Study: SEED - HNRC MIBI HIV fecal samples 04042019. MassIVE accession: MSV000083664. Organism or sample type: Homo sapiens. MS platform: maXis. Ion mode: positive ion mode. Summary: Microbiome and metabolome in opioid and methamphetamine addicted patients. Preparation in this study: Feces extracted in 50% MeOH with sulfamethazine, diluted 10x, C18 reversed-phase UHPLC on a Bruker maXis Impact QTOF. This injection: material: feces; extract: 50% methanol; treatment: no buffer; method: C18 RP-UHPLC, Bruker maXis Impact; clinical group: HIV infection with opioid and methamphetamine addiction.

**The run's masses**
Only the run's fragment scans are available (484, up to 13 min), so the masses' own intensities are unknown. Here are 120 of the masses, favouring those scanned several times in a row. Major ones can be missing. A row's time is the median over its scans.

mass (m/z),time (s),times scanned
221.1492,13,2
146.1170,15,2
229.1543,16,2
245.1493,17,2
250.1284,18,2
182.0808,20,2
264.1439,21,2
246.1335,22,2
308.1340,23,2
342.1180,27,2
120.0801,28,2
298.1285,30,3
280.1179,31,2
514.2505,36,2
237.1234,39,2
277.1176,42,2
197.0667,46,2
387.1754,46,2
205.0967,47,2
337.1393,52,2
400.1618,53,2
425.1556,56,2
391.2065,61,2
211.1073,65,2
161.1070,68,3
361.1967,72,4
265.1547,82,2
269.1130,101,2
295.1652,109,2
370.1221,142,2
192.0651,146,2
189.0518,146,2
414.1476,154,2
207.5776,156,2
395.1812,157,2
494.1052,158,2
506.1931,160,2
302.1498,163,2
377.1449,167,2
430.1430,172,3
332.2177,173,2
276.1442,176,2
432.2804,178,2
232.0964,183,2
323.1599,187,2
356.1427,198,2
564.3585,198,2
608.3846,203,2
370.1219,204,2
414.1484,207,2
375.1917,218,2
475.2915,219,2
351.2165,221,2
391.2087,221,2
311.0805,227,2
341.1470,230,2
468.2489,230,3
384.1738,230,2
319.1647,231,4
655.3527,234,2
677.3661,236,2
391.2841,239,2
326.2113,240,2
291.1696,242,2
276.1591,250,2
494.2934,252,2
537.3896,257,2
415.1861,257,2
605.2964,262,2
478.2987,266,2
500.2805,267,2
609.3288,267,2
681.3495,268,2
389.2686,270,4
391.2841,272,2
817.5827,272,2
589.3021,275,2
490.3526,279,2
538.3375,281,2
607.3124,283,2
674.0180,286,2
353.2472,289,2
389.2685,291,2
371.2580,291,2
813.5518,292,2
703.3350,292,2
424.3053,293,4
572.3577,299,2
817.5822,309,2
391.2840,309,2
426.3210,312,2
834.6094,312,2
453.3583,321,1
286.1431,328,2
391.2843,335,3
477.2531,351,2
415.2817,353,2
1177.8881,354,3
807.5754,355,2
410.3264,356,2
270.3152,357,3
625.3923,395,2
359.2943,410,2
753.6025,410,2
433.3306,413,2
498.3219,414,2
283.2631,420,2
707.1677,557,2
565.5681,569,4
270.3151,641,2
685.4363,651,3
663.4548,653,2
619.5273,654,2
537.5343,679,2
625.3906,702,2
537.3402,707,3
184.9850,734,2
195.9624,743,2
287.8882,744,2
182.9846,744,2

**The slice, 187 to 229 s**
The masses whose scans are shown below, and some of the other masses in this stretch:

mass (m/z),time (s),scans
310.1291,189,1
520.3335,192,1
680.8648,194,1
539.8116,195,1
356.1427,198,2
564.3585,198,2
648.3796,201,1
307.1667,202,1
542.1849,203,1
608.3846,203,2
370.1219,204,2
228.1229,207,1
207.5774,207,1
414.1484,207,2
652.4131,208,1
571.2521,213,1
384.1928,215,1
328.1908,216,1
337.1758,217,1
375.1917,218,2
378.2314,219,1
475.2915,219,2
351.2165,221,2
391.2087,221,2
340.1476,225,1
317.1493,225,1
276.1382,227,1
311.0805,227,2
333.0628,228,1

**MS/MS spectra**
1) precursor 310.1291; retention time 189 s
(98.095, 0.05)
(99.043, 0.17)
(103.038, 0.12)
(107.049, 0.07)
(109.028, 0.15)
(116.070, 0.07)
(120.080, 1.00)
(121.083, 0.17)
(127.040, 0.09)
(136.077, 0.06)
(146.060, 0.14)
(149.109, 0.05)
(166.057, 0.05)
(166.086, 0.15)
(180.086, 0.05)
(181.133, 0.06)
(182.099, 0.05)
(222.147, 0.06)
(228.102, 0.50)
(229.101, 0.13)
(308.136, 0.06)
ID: Likely formula C15H19NO6 ([M+H]+, ion C15H20NO6+). (p = 0.96).
Candidates for C15H19NO6 [M+H]+, with the chance of each:
0.20 CC(O)(CC(=O)O)CC(=O)NC(Cc1ccccc1)C(=O)O (in silico)
0.80 other

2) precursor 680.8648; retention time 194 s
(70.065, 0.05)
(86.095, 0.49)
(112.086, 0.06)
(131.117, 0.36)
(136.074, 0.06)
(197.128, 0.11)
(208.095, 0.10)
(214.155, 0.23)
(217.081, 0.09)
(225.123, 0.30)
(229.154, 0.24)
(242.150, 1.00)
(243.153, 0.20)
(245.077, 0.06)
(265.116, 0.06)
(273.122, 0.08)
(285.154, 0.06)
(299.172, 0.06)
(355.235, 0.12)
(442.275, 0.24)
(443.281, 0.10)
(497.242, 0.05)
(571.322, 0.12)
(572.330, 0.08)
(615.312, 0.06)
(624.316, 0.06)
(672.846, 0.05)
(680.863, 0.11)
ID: Small ions: 131.117 C6H15N2O+, 112.086 C5H10N3+, 86.095 C5H12N+, 70.065 C4H8N+. Commonly read as 86.095 (leucine or isoleucine immonium), though other structures fit. No formula scored well. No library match.

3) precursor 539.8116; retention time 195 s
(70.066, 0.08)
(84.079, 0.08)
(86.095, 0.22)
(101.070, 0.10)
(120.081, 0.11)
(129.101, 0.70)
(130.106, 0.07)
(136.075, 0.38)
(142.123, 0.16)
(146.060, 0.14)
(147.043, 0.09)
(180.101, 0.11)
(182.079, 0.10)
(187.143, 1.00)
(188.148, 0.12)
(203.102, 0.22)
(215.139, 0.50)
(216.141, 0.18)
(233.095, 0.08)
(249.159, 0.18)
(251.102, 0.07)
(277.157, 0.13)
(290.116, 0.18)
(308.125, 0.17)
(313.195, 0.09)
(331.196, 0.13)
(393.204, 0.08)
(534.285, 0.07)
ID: Small ions: 136.075 C8H10NO+, 129.101 C6H13N2O+, 101.070 C4H9N2O+, 86.095 C5H12N+. Commonly read as 136.075 (tyrosine immonium), 86.095 (leucine or isoleucine immonium), though other structures fit. No formula scored well. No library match.

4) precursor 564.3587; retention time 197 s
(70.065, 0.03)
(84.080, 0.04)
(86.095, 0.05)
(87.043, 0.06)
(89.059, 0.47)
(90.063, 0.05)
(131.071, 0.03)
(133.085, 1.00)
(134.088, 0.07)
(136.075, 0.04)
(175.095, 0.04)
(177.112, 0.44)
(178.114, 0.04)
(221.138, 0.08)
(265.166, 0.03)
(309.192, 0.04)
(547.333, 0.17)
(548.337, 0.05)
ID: The ion is C24H54NO13+. (p = 1.00)

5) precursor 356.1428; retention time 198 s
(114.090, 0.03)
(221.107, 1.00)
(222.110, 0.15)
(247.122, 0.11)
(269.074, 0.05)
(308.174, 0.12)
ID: Likely formula C19H21N3O2S ([M+H]+, ion C19H22N3O2S+). (p = 0.98). Class: Benzothiazepines.
Candidates for C19H21N3O2S [M+H]+, with the chance of each:
0.22 O=S1c2ccccc2N=C(N2CCN(CCO)CC2)c2ccccc21 (in silico)
0.78 other

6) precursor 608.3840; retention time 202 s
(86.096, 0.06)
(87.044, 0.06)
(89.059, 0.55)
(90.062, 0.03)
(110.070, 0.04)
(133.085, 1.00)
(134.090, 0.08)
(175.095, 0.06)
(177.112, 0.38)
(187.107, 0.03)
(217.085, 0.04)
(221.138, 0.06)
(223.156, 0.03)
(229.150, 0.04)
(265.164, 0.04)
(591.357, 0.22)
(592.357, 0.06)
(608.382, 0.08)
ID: The ion is C26H58NO14+. (p = 1.00) Class: Organooxygen compounds.

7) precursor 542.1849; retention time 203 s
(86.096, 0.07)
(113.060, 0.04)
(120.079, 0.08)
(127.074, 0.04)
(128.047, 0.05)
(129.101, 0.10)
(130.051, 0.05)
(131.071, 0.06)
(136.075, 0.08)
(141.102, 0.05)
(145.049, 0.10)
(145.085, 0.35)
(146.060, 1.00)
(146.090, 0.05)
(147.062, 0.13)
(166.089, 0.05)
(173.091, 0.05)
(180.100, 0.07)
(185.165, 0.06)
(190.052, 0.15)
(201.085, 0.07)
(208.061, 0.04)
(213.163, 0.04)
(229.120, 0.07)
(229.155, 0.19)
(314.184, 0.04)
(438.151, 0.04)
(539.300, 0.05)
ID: Small ions: 145.085 C7H13O3+, 145.049 C6H9O4+, 136.075 C8H10NO+, 129.101 C6H13N2O+, 86.096 C5H12N+. No formula scored well. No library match.

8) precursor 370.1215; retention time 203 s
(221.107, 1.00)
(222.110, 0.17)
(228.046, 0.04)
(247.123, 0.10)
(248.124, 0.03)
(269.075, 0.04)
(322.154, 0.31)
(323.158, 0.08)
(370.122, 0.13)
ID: Likely formula C19H19N3O3S ([M+H]+, ion C19H20N3O3S+). (p = 0.97). Class: Benzothiazepines.
Candidates for C19H19N3O3S [M+H]+, with the chance of each:
0.22 O=C(O)CN1CCN(C2=Nc3ccccc3S(=O)c3ccccc32)CC1 (in silico)
0.78 other

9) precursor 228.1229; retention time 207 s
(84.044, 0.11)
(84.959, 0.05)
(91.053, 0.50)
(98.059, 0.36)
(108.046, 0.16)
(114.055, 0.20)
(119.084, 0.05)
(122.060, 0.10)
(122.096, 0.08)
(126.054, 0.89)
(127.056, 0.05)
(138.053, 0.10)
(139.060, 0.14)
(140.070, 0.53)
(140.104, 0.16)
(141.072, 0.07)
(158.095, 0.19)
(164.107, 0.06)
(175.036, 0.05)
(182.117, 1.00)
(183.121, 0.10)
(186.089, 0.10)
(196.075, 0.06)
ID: Likely formula C11H17NO4 ([M+H]+, ion C11H18NO4+). (p = 0.97)

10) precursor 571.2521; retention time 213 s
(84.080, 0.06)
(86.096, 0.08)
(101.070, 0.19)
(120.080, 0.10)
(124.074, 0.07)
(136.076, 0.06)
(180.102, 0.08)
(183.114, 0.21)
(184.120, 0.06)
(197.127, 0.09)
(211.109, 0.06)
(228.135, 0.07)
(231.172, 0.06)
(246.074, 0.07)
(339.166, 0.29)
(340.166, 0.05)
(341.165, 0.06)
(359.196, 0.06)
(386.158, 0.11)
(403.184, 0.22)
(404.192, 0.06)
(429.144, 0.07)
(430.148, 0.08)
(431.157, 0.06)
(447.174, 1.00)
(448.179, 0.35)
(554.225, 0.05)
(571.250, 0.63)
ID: Best ion formula, uncertain: C30H34F3N4O4+. (p = 0.72)

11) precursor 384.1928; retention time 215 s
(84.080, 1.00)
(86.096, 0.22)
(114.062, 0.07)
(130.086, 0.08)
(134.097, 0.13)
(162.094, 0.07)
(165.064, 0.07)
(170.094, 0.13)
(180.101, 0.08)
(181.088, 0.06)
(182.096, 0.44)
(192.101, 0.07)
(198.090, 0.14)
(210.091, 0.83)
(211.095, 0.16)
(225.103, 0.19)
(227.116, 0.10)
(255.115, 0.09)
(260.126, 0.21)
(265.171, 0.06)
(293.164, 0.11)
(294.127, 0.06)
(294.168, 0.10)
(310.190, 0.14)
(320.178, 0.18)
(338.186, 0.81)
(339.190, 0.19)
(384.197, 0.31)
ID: Mass differences fit CH2O2 to 338.186. Small ions: 130.086 C6H12NO2+, 86.096 C5H12N+, 84.080 C5H10N+. Commonly read as 86.096 (leucine or isoleucine immonium), 84.080 (lysine or pipecolate immonium), though other structures fit. No formula scored well. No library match.

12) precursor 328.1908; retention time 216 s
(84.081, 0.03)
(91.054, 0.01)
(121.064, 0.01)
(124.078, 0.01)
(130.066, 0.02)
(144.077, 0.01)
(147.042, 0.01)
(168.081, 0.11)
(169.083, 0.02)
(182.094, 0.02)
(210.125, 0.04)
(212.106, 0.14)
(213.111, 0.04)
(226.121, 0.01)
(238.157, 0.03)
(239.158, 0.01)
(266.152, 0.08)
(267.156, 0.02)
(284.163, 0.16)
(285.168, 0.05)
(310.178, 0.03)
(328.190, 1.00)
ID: Mass differences fit H2O to 310.178. Best ion formula, uncertain: C20H26NO3+. (p = 0.77)

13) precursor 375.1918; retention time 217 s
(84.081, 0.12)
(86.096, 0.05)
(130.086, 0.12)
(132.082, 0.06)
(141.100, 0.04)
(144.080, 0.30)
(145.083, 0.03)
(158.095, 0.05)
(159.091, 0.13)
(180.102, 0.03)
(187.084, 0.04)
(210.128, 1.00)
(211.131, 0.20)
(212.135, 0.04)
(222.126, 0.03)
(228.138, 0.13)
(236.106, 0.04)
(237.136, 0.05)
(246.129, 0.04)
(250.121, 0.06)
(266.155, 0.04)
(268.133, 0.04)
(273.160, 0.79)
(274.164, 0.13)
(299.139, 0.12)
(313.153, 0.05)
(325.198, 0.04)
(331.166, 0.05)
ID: Best ion formula, uncertain: C20H27N2O5+. (p = 0.67)

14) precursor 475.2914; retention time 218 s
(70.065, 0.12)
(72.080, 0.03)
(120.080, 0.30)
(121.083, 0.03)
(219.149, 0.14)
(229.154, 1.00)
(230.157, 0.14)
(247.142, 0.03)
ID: The ion is C25H39N4O5+. (p = 1.00)

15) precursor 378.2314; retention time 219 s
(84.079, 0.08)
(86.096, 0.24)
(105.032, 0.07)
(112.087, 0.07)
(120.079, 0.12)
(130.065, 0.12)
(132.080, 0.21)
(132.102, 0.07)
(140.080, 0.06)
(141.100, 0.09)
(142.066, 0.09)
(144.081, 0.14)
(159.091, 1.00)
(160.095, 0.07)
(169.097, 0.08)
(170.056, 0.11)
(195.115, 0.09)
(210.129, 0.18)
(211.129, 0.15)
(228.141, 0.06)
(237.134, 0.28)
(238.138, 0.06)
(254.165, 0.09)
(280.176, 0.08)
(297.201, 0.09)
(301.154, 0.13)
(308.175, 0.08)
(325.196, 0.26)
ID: Small ions: 159.091 C10H11N2+, 132.080 C9H10N+, 112.087 C5H10N3+, 86.096 C5H12N+. Commonly read as 159.091 (tryptophan immonium), 86.096 (leucine or isoleucine immonium), though other structures fit. No formula scored well. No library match.

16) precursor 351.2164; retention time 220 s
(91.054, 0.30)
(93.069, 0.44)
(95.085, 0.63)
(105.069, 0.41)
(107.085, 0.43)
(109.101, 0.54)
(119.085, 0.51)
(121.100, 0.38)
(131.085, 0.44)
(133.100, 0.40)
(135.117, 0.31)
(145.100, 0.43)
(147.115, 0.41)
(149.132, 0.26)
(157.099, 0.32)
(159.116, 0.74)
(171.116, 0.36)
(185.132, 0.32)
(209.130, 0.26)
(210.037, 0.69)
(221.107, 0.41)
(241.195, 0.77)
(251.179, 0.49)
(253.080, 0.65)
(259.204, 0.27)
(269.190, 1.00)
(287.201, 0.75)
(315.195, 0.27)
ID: Likely formula C20H30O5 ([M+H]+, ion C20H31O5+). (p = 0.96)

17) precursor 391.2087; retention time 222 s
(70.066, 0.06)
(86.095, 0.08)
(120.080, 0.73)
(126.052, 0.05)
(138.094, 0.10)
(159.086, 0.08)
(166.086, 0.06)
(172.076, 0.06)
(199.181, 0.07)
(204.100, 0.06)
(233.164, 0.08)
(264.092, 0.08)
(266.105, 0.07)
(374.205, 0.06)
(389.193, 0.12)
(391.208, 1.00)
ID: Small ions: 166.086 C9H12NO2+, 120.080 C8H10N+. Commonly read as 120.080 (phenylalanine immonium), though other structures fit. No formula scored well. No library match.

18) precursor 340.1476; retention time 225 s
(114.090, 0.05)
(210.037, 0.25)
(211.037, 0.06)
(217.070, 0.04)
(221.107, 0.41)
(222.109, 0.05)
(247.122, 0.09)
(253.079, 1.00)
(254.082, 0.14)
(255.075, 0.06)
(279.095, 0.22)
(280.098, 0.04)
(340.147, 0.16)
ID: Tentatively Quetiapine Hydroxy Impurity, OCCN1CCN(C2=Nc3ccccc3Sc3ccccc32)CC1 (C19H21N3OS, [M+H]+). (p = 0.69). Class: Benzothiazepines.
Candidates for C19H21N3OS [M+H]+, with the chance of each:
0.69 Quetiapine Hydroxy Impurity, OCCN1CCN(C2=Nc3ccccc3Sc3ccccc32)CC1
0.03 [CH2-][S+]1C2=C(C=C=C2)C(N2CCN(CCO)CC2)=Nc2ccccc21 (in silico)
0.28 other

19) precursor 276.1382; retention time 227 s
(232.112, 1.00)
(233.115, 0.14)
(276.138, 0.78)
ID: The ion is C19H18NO+. (p = 0.98).
Candidates for C19H18NO [M]+, with the chance of each:
0.11 OCC[n+]1ccc(-c2ccccc2)cc1-c1ccccc1 (in silico)
0.03 OCC[n+]1cc(-c2ccccc2)cc(-c2ccccc2)c1 (in silico)
0.86 other

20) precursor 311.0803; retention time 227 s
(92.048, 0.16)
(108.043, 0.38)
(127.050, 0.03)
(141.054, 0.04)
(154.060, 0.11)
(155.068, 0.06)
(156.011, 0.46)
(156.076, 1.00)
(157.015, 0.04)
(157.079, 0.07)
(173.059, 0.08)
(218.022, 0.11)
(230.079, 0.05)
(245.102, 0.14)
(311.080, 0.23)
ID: Likely Sulfadimethoxine, COc1cc(NS(=O)(=O)c2ccc(N)cc2)nc(OC)n1 (C12H14N4O4S, [M+H]+). (p = 0.79).
Candidates for C12H14N4O4S [M+H]+, with the chance of each:
0.79 Sulfadimethoxine, COc1cc(NS(=O)(=O)c2ccc(N)cc2)nc(OC)n1
0.09 sulphamoprine, COc1cc(OC)nc(NS(=O)(=O)c2ccc(N)cc2)n1
0.05 Sulfadoxine, COc1ncnc(NS(=O)(=O)c2ccc(N)cc2)c1OC
0.07 other

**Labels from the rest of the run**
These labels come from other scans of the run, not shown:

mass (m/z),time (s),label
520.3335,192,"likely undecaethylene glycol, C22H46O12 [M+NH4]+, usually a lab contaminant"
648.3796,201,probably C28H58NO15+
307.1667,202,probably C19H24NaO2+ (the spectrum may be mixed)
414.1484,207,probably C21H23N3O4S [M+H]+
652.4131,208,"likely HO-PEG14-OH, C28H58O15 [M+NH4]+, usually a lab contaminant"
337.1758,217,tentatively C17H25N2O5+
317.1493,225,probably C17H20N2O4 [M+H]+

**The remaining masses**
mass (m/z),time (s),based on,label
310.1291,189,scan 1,probably C15H19NO6 [M+H]+
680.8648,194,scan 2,not assigned
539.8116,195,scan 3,not assigned
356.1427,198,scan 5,probably C19H21N3O2S [M+H]+
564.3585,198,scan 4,C24H54NO13+
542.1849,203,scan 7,not assigned
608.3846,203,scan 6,C26H58NO14+
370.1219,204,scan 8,probably C19H19N3O3S [M+H]+
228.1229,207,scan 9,probably C11H17NO4 [M+H]+
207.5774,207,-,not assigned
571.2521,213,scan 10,tentatively C30H34F3N4O4+
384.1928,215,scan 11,not assigned
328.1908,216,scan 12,tentatively C20H26NO3+
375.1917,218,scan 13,tentatively C20H27N2O5+
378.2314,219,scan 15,not assigned
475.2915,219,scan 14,C25H39N4O5+
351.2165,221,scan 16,probably C20H30O5 [M+H]+
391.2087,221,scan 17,not assigned
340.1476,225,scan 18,"tentatively Quetiapine Hydroxy Impurity, C19H21N3OS [M+H]+"
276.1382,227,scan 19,C19H18NO+
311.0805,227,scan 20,"likely Sulfadimethoxine, C12H14N4O4S [M+H]+, often an added standard"
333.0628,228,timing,"probably [M+Na]+ of the molecule that gives 311.0805 (likely Sulfadimethoxine), often an added standard"

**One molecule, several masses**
- At 227 s, 2 masses probably come from one molecule, likely Sulfadimethoxine (C12H14N4O4S), often an added standard: 311.0805 [M+H]+ and 333.0628 [M+Na]+.